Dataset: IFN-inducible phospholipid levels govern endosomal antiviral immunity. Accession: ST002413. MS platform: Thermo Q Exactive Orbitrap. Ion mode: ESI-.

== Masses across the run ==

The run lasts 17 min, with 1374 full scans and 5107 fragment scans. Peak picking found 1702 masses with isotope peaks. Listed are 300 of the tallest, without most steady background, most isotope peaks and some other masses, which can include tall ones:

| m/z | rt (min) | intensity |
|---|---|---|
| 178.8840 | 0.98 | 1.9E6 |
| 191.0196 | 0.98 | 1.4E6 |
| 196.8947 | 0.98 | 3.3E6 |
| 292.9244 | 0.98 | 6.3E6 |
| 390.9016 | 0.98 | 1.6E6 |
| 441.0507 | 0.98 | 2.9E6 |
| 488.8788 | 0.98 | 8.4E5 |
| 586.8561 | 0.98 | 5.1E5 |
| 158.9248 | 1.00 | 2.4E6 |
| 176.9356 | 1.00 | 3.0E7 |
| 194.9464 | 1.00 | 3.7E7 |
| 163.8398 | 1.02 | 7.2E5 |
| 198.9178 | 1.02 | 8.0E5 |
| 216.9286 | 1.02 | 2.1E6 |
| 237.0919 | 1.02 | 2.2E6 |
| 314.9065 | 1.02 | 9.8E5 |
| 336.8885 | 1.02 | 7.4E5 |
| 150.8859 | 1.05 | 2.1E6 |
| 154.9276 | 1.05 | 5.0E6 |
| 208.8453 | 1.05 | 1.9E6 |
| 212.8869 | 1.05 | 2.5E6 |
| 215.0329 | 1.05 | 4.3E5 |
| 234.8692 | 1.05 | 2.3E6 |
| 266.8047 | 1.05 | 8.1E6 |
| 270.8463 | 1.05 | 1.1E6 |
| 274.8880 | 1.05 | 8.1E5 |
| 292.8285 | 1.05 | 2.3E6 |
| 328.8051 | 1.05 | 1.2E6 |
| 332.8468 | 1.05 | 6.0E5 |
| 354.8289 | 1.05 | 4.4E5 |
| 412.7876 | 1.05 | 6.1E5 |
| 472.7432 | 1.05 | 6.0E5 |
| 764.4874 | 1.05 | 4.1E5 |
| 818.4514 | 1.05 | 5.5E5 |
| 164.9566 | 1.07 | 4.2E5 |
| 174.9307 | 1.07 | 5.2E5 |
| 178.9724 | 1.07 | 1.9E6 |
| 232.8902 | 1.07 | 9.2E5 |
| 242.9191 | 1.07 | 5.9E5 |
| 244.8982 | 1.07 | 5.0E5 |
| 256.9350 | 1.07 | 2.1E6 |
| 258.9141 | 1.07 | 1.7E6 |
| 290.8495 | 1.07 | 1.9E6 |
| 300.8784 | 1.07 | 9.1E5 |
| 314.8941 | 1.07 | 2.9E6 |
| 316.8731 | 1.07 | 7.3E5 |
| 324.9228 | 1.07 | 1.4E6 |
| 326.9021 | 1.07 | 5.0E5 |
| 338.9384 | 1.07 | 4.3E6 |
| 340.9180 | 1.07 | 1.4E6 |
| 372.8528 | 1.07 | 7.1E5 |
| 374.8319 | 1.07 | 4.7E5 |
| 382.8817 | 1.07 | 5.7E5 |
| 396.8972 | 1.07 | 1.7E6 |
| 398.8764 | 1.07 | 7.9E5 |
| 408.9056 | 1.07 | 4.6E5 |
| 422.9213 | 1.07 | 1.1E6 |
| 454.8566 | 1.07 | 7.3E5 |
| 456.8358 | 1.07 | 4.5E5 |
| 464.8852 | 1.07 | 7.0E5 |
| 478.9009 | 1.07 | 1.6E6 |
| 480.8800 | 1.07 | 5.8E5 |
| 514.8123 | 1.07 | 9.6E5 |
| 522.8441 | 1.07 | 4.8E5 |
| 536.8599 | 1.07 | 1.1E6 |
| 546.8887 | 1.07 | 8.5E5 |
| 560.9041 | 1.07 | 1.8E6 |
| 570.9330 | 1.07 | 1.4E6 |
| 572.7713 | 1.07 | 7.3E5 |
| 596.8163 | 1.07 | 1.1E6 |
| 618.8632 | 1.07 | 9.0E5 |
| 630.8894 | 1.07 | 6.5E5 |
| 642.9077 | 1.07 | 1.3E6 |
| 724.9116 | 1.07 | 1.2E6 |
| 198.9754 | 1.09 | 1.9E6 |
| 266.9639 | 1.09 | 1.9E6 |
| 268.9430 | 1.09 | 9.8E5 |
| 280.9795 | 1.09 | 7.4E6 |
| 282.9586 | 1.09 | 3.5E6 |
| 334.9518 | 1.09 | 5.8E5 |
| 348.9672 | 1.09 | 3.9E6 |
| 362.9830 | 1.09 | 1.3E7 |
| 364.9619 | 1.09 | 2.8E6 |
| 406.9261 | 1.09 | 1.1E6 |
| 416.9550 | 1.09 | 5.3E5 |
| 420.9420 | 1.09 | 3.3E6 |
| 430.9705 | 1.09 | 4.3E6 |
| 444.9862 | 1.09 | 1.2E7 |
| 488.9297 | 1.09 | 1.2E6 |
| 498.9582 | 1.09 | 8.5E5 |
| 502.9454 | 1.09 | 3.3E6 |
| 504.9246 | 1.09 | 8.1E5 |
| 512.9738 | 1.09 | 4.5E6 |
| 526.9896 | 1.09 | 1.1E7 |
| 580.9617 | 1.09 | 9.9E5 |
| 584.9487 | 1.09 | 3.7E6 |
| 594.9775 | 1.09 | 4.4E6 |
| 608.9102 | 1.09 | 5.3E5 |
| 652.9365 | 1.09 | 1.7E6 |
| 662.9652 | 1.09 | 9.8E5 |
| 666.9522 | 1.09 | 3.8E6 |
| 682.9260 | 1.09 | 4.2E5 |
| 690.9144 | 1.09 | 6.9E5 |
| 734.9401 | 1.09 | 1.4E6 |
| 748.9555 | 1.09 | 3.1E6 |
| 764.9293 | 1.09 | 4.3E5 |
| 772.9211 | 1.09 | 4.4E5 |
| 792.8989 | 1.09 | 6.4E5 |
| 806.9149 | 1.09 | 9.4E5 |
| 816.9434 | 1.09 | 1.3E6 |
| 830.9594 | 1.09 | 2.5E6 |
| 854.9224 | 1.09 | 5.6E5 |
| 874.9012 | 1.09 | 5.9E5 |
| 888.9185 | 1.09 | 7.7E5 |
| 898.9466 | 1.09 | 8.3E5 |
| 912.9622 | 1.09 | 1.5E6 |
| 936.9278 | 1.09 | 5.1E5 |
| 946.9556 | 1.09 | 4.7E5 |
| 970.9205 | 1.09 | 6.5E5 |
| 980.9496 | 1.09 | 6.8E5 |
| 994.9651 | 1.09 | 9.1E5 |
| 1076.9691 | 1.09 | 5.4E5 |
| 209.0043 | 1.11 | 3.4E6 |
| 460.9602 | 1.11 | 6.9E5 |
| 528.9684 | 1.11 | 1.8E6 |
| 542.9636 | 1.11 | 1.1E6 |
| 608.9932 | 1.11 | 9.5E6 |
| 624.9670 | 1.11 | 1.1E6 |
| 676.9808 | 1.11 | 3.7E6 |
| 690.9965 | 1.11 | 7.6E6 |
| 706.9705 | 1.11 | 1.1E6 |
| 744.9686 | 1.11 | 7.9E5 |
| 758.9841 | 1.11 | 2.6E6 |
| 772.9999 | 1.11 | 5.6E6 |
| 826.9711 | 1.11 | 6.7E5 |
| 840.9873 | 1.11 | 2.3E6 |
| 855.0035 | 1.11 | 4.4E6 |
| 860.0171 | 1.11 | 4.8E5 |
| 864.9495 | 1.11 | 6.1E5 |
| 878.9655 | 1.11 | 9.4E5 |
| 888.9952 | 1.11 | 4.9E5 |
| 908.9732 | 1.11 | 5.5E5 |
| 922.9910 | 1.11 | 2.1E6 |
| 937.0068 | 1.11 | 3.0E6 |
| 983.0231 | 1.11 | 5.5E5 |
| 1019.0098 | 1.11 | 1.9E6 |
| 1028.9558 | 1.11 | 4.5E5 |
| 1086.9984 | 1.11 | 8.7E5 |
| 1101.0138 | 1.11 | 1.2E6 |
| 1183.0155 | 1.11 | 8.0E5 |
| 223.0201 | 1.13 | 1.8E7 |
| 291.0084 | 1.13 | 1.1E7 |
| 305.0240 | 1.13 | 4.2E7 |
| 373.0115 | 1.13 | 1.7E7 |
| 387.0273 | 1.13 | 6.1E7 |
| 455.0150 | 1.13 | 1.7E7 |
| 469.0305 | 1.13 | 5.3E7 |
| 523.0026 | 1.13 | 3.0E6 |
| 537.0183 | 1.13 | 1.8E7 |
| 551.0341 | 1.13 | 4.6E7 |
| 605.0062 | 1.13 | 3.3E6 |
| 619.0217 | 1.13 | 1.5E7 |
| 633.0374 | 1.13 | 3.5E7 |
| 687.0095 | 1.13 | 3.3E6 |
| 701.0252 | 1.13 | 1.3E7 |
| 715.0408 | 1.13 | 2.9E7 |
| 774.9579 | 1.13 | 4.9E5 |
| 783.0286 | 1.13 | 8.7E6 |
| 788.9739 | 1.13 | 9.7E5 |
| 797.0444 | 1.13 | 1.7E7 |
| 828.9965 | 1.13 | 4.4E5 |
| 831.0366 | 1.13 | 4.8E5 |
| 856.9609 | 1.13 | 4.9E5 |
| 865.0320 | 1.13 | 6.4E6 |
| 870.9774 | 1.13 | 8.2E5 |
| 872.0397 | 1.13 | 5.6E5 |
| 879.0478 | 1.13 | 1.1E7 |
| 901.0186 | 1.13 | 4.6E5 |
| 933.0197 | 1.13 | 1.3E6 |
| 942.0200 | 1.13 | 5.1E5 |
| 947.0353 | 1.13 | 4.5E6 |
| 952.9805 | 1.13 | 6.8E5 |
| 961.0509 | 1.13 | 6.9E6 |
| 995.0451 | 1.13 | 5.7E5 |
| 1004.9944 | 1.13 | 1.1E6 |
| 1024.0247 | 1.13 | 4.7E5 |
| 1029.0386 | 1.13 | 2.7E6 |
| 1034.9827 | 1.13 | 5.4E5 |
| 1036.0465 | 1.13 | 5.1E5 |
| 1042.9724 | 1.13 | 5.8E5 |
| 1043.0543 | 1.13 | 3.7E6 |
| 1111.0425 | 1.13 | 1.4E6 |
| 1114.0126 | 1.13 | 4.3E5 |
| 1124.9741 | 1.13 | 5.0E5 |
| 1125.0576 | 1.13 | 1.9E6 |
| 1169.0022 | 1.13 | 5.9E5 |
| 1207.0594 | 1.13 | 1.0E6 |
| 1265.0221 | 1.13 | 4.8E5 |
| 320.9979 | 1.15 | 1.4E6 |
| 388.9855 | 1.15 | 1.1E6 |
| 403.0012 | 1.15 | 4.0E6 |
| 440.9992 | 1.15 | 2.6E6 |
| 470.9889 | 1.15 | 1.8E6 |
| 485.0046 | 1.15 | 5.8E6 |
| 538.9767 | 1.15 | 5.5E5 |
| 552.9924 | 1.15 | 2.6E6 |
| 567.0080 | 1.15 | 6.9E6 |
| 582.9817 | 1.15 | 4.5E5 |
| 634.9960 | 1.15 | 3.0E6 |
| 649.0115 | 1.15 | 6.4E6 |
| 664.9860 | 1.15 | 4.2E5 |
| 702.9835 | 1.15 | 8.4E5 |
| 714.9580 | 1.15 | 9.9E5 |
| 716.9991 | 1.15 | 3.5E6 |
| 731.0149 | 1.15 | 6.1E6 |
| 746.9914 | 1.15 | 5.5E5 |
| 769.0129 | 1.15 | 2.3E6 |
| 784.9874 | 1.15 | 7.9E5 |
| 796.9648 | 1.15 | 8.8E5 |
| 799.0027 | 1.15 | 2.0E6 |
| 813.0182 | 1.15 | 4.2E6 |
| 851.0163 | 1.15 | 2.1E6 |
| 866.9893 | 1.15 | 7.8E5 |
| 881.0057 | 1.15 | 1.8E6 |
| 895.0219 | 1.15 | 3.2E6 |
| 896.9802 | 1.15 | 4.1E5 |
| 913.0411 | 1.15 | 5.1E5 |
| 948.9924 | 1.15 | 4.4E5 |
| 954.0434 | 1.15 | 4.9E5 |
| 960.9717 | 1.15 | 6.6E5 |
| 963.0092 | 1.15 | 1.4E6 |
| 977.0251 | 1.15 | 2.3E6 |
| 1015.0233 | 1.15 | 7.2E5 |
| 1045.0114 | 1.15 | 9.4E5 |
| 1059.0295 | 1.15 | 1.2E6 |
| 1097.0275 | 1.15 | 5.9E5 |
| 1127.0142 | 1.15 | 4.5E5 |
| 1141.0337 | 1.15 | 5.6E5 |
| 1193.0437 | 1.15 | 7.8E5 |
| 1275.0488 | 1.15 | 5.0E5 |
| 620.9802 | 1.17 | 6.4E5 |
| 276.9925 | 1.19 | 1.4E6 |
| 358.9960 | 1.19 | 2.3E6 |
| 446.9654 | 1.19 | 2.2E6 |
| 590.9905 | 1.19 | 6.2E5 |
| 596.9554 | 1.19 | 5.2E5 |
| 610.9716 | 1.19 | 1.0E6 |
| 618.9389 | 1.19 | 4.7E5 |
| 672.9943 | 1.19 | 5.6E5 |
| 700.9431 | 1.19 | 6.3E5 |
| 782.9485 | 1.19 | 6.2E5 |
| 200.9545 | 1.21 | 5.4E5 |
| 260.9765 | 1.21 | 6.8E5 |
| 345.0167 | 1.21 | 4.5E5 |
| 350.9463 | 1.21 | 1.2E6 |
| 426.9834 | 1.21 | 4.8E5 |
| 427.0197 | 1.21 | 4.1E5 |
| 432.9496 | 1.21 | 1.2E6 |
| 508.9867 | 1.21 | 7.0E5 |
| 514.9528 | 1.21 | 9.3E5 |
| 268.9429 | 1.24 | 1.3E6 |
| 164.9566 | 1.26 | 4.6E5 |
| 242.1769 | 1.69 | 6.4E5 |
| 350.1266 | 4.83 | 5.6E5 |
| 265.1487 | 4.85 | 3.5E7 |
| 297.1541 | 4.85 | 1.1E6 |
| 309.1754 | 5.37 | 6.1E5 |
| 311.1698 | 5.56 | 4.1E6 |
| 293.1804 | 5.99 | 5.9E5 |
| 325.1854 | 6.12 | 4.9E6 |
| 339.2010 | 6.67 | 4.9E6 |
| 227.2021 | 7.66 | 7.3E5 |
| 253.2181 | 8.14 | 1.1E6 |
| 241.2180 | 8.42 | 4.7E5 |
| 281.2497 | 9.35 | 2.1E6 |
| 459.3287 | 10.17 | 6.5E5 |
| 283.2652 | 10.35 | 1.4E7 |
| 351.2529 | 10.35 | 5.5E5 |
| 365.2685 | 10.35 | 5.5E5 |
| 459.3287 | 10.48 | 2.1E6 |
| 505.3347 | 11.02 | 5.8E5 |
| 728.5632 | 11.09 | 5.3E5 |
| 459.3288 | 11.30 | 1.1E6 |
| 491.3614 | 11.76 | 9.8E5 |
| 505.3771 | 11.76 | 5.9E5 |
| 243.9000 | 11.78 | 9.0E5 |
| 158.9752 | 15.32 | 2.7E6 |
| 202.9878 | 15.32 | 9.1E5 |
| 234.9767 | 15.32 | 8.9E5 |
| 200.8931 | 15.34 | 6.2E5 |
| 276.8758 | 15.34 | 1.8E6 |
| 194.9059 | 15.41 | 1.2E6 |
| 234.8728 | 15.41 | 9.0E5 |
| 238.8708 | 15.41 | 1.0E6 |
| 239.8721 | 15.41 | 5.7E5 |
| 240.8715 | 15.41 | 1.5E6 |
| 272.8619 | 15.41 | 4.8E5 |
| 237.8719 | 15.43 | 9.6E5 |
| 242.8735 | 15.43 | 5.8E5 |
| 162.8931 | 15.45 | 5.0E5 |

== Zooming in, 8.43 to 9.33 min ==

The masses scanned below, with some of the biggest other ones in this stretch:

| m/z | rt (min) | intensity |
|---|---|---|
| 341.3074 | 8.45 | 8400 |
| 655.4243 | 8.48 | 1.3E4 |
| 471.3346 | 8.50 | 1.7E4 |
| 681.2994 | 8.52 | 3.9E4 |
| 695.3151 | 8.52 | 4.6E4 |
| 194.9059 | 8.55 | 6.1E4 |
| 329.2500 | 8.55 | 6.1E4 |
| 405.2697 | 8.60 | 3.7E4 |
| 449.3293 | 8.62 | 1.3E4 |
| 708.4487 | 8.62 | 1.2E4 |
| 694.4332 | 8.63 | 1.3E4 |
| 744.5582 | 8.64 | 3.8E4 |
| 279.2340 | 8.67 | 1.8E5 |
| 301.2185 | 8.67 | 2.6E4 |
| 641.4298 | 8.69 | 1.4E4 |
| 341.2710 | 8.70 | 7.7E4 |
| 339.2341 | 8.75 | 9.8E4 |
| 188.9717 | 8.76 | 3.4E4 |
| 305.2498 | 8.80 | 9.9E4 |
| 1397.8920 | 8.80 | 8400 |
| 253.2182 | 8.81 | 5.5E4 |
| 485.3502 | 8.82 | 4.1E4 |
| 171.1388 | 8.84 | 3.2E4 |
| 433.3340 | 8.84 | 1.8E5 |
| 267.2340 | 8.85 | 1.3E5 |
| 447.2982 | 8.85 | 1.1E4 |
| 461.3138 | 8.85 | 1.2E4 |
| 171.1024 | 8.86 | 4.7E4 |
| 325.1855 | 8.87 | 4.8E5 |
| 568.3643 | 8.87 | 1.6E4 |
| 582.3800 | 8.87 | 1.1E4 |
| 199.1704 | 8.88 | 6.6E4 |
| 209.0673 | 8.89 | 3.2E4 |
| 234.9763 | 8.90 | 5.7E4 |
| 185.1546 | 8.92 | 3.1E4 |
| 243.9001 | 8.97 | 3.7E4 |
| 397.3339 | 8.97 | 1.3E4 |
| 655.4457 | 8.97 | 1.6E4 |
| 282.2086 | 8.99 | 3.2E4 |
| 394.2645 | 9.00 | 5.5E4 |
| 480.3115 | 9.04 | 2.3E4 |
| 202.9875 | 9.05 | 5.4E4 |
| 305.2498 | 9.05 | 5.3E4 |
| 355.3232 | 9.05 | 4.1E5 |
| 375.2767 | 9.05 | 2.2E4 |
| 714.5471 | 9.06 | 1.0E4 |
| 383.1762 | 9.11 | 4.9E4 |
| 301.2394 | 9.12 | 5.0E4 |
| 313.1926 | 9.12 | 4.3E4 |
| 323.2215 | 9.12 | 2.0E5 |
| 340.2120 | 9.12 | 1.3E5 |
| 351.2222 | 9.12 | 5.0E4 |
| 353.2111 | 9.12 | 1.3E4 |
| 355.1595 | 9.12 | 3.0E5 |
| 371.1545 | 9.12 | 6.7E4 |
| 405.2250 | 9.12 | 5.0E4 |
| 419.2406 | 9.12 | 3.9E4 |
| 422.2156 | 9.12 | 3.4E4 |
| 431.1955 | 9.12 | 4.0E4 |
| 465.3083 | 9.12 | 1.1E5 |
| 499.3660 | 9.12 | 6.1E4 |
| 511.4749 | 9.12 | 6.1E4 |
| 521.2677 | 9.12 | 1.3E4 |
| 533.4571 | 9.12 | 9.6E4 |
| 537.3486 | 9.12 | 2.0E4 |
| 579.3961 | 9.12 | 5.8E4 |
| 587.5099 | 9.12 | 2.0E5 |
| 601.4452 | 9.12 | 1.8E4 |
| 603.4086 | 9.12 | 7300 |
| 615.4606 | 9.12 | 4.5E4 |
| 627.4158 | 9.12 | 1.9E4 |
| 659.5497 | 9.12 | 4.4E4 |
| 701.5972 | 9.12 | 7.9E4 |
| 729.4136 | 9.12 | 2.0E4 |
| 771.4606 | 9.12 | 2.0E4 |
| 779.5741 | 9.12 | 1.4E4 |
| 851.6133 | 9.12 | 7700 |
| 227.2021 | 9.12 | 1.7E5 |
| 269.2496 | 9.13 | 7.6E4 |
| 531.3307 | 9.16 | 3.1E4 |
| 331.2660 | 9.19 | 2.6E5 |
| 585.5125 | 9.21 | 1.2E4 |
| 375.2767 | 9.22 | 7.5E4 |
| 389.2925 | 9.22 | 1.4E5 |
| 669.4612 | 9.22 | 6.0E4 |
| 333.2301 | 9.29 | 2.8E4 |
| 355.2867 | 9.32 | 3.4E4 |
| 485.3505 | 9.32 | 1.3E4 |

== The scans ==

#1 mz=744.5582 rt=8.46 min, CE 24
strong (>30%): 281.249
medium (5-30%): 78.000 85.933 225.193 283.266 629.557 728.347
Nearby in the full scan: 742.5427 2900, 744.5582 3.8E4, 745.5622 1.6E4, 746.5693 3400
Probably PE 36:1, C41H80NO8P, as [M-H]-. Confidence 0.75.
Fragment ions: 78.000: C4NO- | 281.249: C18H33O2- | 283.266: C18H35O2-

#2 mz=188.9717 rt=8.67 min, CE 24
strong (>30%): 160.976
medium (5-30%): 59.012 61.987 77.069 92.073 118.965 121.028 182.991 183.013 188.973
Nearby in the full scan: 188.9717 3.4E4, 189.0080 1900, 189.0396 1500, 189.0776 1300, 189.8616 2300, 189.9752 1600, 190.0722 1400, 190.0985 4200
Neutral losses: CO to 160.976.

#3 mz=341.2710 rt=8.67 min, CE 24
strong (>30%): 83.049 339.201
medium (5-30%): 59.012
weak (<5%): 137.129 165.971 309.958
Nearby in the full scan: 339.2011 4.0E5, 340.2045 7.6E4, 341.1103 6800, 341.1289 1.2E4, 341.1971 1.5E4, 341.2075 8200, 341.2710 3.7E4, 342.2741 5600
Tentative composition C20H37O4-. The spectrum may be mixed.

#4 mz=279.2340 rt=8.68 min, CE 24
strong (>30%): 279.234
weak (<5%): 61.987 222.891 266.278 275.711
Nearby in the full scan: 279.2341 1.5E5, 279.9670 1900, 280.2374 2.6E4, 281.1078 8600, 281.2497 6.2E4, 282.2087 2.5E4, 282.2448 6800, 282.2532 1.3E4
The ion is C18H31O2-. A better scan would help confirm this.

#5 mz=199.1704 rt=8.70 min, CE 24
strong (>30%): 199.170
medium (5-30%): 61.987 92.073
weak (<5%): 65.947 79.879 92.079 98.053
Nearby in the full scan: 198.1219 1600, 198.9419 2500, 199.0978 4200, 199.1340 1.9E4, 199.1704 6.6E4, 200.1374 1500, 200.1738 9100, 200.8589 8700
The ion is C12H23O2-.

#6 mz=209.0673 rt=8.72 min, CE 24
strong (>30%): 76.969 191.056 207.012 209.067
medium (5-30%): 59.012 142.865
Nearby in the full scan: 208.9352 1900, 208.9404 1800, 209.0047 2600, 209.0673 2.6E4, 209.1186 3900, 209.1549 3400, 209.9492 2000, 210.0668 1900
Reads as inorganic or metal-containing ion. A better scan would help confirm this. Confidence 0.78.

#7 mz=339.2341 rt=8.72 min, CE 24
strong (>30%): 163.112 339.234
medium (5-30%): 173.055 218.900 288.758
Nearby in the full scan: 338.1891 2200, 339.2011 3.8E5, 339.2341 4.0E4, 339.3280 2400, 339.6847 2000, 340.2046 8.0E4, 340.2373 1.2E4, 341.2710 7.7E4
Tentative composition C23H31O2-. A better scan would help confirm this. The spectrum may be mixed.

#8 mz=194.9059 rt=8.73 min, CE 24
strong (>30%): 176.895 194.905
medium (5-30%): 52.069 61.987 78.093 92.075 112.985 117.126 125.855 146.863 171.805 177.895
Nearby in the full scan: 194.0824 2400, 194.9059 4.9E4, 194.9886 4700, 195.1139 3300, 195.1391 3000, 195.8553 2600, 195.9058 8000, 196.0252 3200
Reads as inorganic or metal-containing ion. Confidence 0.80.

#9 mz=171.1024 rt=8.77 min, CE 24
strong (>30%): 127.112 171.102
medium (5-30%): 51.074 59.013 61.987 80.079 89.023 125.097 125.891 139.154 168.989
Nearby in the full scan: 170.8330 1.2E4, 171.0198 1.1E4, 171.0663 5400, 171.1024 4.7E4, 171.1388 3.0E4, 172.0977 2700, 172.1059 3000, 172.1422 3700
Tentative composition C9H15O3-. A better scan would help confirm this. The spectrum may be mixed.

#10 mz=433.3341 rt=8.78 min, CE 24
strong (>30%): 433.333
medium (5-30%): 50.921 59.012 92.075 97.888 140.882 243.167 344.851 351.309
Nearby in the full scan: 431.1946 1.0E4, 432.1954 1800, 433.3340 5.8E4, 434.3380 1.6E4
Tentative composition C27H45O4-. A better scan would help confirm this.

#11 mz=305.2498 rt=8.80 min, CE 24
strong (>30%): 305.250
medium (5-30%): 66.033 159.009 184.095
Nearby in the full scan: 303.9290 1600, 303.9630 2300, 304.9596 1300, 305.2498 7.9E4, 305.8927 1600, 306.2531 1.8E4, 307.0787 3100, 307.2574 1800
Tentative composition C20H33O2-. A better scan would help confirm this.

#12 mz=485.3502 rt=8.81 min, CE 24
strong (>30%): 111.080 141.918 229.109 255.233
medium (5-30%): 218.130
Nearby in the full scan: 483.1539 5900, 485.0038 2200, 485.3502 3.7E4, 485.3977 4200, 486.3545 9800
The ion is C27H49O7-. A better scan would help confirm this. Confidence 0.97.
Fragment ions: 229.109: C11H17O5- | 255.233: C16H31O2-

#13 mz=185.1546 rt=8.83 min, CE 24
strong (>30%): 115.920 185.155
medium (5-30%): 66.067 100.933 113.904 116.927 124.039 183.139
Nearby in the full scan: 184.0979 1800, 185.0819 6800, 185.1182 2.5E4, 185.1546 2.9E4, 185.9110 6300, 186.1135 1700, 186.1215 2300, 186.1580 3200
Tentative composition C11H21O2-. A better scan would help confirm this. The spectrum may be mixed.

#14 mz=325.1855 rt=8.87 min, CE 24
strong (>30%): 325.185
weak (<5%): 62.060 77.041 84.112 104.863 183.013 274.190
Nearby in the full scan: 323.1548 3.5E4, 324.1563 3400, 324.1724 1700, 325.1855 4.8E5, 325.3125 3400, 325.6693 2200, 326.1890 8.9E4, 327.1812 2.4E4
Tentative composition C18H29O3S-. A better scan would help confirm this.

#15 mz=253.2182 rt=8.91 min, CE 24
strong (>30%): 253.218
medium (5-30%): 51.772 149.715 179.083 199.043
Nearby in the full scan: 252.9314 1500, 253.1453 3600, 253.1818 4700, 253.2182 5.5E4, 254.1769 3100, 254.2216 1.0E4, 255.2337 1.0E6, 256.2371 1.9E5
Tentative composition C16H29O2-. A better scan would help confirm this.

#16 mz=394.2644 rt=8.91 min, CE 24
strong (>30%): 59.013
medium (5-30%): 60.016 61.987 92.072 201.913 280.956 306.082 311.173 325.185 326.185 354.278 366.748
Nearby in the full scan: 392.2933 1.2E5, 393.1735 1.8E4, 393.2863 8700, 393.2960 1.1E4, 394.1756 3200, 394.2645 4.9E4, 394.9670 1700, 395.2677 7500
Not annotated.

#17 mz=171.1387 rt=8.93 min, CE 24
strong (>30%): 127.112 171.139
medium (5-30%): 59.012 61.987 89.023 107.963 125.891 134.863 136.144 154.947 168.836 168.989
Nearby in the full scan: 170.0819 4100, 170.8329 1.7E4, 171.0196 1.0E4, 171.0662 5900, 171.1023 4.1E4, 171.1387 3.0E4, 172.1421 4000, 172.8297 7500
Ranked ion formulas (unconfirmed): C10H19O2- 0.14. The spectrum may be mixed.

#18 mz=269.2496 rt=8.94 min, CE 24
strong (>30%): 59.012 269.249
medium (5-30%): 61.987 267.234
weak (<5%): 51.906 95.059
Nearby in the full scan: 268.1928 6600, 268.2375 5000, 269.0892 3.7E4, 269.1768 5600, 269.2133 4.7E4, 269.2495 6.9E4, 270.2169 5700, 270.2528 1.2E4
The ion is C17H33O2-. The spectrum may be mixed.

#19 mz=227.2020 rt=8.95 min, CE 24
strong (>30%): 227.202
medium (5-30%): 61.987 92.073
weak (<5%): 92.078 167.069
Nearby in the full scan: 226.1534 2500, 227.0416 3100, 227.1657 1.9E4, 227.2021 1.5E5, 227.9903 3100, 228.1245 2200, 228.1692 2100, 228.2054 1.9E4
The ion is C14H27O2-. A better scan would help confirm this.

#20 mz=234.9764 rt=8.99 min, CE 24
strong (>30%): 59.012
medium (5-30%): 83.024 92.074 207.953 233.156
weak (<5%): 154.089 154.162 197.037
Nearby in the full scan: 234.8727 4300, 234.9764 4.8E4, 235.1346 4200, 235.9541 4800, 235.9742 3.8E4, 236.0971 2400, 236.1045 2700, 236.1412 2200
Ranked ion formulas (unconfirmed): C6H4ClN2O6- 0.54; C4H9ClO7P- 0.11.

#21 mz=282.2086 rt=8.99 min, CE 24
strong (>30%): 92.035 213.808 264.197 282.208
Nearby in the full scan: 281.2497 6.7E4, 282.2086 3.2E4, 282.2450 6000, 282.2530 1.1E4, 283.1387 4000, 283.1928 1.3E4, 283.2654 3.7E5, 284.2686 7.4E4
Tentative composition C16H28NO3-. A better scan would help confirm this. Confidence 0.69.
Fragment ions: 92.035: C2H6NO3- | 264.197: C16H26NO2- (H2O lost) | 282.208: C16H28NO3- (precursor)

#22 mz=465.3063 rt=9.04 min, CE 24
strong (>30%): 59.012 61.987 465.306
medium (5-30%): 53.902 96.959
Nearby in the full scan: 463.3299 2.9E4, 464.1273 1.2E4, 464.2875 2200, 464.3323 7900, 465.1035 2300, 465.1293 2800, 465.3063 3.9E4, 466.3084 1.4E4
Tentative composition C27H45O4S-.

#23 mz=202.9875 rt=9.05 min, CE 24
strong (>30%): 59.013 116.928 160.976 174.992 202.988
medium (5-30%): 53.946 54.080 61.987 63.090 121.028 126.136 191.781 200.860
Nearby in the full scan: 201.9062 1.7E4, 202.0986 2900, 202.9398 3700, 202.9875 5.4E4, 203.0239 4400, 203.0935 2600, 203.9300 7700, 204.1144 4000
Neutral losses: CO to 174.992, C2H2O to 160.976.

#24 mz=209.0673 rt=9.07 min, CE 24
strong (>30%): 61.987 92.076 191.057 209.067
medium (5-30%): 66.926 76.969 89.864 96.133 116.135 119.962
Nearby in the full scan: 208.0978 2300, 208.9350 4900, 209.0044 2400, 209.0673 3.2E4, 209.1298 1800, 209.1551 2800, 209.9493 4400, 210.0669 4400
Reads as inorganic or metal-containing ion. A better scan would help confirm this. Confidence 0.78.

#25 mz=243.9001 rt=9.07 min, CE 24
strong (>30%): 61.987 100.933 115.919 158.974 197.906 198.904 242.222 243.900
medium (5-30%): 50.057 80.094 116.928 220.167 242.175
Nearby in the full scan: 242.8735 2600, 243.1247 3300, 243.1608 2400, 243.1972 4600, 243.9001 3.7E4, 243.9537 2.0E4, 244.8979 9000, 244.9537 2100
Reads as inorganic or metal-containing ion. Confidence 0.80.

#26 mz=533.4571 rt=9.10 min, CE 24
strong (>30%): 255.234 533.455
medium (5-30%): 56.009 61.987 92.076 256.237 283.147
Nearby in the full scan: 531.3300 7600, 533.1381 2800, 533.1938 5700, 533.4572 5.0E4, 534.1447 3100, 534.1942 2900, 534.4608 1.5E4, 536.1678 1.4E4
The ion is C32H62NaO4-. Another ion of the same compound would help confirm this. Confidence 0.96.
Fragment ions: 255.234: C16H31O2- | 533.455: C32H62NaO4- (precursor)

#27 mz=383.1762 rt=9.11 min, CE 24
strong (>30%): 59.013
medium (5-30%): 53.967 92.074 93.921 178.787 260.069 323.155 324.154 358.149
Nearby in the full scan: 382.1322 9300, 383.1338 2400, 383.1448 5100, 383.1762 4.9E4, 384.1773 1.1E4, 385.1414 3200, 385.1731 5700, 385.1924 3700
Neutral losses: C2H4O2 to 323.155.

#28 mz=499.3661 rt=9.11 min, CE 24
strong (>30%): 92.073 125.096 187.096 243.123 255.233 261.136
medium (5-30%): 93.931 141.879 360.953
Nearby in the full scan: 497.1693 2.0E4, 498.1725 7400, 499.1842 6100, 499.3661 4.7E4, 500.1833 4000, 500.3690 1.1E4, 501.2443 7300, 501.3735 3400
The ion is C28H51O7-. Confidence 1.00.
Fragment ions: 125.096: C8H13O- | 187.096: C9H15O4- | 243.123: C12H19O5- | 255.233: C16H31O2- | 261.136: C12H21O6-

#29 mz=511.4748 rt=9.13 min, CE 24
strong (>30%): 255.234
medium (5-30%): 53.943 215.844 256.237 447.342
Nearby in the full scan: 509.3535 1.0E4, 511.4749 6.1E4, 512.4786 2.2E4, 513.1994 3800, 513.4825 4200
The ion is C32H63O4-. Confidence 0.92.
Fragment ions: 255.234: C16H31O2-

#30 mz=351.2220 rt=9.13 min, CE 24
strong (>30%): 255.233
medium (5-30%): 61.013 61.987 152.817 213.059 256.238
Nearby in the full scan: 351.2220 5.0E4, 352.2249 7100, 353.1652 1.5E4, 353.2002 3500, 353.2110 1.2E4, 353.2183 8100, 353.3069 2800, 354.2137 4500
Ranked ion formulas (unconfirmed): C18H31N4OS- 0.41; C17H35O5S- 0.11.

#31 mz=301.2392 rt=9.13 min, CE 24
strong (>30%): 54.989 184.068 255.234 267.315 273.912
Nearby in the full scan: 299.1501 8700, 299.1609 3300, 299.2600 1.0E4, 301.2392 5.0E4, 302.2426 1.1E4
Tentative composition C17H33O4-. Much of the strong signal is not assigned to this ion.

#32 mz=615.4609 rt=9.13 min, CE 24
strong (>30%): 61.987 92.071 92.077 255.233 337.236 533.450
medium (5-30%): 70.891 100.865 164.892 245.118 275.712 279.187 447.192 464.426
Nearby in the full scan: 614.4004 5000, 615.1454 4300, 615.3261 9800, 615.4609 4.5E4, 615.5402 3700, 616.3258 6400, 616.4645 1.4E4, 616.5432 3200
Ranked ion formulas (unconfirmed): C33H63N2O8- 0.35.

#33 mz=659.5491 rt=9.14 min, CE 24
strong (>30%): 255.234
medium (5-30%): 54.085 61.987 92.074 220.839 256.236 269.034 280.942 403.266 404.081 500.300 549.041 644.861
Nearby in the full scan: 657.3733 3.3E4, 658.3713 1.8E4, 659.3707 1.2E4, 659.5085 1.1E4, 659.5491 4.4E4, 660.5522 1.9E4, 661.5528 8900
Ranked ion formulas (unconfirmed): C37H76N2O5P- 0.15.

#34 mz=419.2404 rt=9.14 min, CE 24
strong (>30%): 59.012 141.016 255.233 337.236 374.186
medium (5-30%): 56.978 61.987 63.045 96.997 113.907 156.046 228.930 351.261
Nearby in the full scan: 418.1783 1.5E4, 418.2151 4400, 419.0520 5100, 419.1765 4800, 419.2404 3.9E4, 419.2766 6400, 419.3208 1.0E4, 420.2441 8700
No annotation.

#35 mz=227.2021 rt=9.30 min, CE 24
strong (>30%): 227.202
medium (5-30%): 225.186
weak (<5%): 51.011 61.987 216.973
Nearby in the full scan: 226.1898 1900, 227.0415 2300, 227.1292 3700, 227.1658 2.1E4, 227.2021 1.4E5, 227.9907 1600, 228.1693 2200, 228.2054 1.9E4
The ion is C14H27O2-.

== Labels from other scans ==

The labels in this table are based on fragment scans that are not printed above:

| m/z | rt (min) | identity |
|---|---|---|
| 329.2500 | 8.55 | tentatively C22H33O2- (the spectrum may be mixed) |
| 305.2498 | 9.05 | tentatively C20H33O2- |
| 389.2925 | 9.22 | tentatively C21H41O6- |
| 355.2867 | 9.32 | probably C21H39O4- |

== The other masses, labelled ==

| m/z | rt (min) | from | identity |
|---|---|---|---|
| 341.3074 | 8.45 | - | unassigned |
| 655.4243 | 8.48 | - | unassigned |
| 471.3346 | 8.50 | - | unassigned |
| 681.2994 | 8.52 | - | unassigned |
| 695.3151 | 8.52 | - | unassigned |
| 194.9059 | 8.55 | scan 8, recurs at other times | probably an inorganic or metal-containing ion (perhaps background, or a peak's tail) |
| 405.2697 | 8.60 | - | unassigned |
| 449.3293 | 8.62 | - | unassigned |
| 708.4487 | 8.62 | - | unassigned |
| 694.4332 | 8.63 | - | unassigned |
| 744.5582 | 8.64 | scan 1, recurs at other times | likely PE 36:1, C41H80NO8P [M-H]- (perhaps background, or a peak's tail) |
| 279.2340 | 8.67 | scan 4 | probably C18H31O2- |
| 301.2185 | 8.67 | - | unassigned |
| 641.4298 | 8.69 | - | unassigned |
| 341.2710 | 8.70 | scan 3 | tentatively C20H37O4- (the spectrum may be mixed) |
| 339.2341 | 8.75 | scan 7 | tentatively C23H31O2- (the spectrum may be mixed) |
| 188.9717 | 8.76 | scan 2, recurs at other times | unassigned (perhaps background, or a peak's tail) |
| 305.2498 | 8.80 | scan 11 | tentatively C20H33O2- |
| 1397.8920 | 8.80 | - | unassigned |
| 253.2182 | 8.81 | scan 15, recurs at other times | tentatively C16H29O2- (perhaps background, or a peak's tail) |
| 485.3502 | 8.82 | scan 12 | probably C27H49O7- |
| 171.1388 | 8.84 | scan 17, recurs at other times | unassigned (perhaps background, or a peak's tail) |
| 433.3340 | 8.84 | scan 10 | tentatively C27H45O4- |
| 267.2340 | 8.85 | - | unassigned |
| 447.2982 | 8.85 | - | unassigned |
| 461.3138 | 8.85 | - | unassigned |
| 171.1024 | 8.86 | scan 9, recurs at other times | tentatively C9H15O3- (the spectrum may be mixed) (perhaps background, or a peak's tail) |
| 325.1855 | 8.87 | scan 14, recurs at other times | tentatively C18H29O3S- (perhaps background, or a peak's tail) |
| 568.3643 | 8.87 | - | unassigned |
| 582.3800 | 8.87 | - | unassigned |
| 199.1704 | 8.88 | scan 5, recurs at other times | probably C12H23O2- (perhaps background, or a peak's tail) |
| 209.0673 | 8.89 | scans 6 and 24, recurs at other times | probably an inorganic or metal-containing ion (perhaps background, or a peak's tail) |
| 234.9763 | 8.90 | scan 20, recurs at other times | unassigned (perhaps background, or a peak's tail) |
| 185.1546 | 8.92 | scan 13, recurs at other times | tentatively C11H21O2- (the spectrum may be mixed) (perhaps background, or a peak's tail) |
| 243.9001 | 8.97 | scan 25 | probably an inorganic or metal-containing ion |
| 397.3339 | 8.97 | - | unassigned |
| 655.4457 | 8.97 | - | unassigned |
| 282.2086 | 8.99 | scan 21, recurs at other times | tentatively C16H28NO3- (perhaps background, or a peak's tail) |
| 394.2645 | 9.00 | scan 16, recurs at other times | unassigned (perhaps background, or a peak's tail) |
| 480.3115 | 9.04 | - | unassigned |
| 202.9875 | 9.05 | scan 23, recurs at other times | unassigned (perhaps background, or a peak's tail) |
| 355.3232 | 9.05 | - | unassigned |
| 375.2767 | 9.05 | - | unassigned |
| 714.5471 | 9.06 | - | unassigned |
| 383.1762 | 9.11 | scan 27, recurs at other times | unassigned (perhaps background, or a peak's tail) |
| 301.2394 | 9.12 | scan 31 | tentatively C17H33O4- (the spectrum may be mixed), which with 323.2215, 511.4749 and 533.4571 fits [M+HCOO]- of C16H32O2 |
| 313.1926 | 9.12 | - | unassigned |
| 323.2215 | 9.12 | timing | probably [M-H+HCOONa]- of the molecule that gives 301.2394 (tentatively C16H32O2) |
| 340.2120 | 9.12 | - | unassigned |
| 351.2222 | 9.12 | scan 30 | unassigned |
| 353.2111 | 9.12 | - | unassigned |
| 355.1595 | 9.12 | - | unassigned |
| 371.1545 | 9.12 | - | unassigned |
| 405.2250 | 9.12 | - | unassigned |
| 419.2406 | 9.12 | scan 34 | unassigned |
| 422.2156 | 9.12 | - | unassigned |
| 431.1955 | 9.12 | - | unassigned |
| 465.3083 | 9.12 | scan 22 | tentatively C27H45O4S- |
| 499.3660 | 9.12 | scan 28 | C28H51O7- |
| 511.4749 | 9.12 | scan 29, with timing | probably [2M-H]- of the molecule that gives 301.2394 (tentatively C16H32O2) |
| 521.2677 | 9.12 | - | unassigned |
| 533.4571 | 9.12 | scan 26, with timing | probably [2M+Na-2H]- of the molecule that gives 301.2394 (tentatively C16H32O2) |
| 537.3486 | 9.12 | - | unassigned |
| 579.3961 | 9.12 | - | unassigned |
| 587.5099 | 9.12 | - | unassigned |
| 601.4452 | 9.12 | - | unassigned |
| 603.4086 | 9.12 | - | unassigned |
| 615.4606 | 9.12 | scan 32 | unassigned |
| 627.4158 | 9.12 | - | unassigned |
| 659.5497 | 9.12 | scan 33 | unassigned |
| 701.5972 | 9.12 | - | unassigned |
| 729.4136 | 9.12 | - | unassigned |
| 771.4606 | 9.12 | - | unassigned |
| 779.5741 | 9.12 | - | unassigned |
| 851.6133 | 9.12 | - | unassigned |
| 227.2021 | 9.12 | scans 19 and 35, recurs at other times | probably C14H27O2- (perhaps background, or a peak's tail) |
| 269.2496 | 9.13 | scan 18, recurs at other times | probably C17H33O2- (the spectrum may be mixed) (perhaps background, or a peak's tail) |
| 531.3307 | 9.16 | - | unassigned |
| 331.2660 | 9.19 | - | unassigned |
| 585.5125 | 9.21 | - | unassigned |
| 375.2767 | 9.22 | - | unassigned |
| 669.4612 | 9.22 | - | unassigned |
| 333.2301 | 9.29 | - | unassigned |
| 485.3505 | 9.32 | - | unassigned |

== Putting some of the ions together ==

- At 9.12 min, 4 masses probably come from one molecule, C16H32O2: 301.2394 [M+HCOO]-, 323.2215 [M-H+HCOONa]-, 511.4749 [2M-H]- and 533.4571 [2M+Na-2H]-.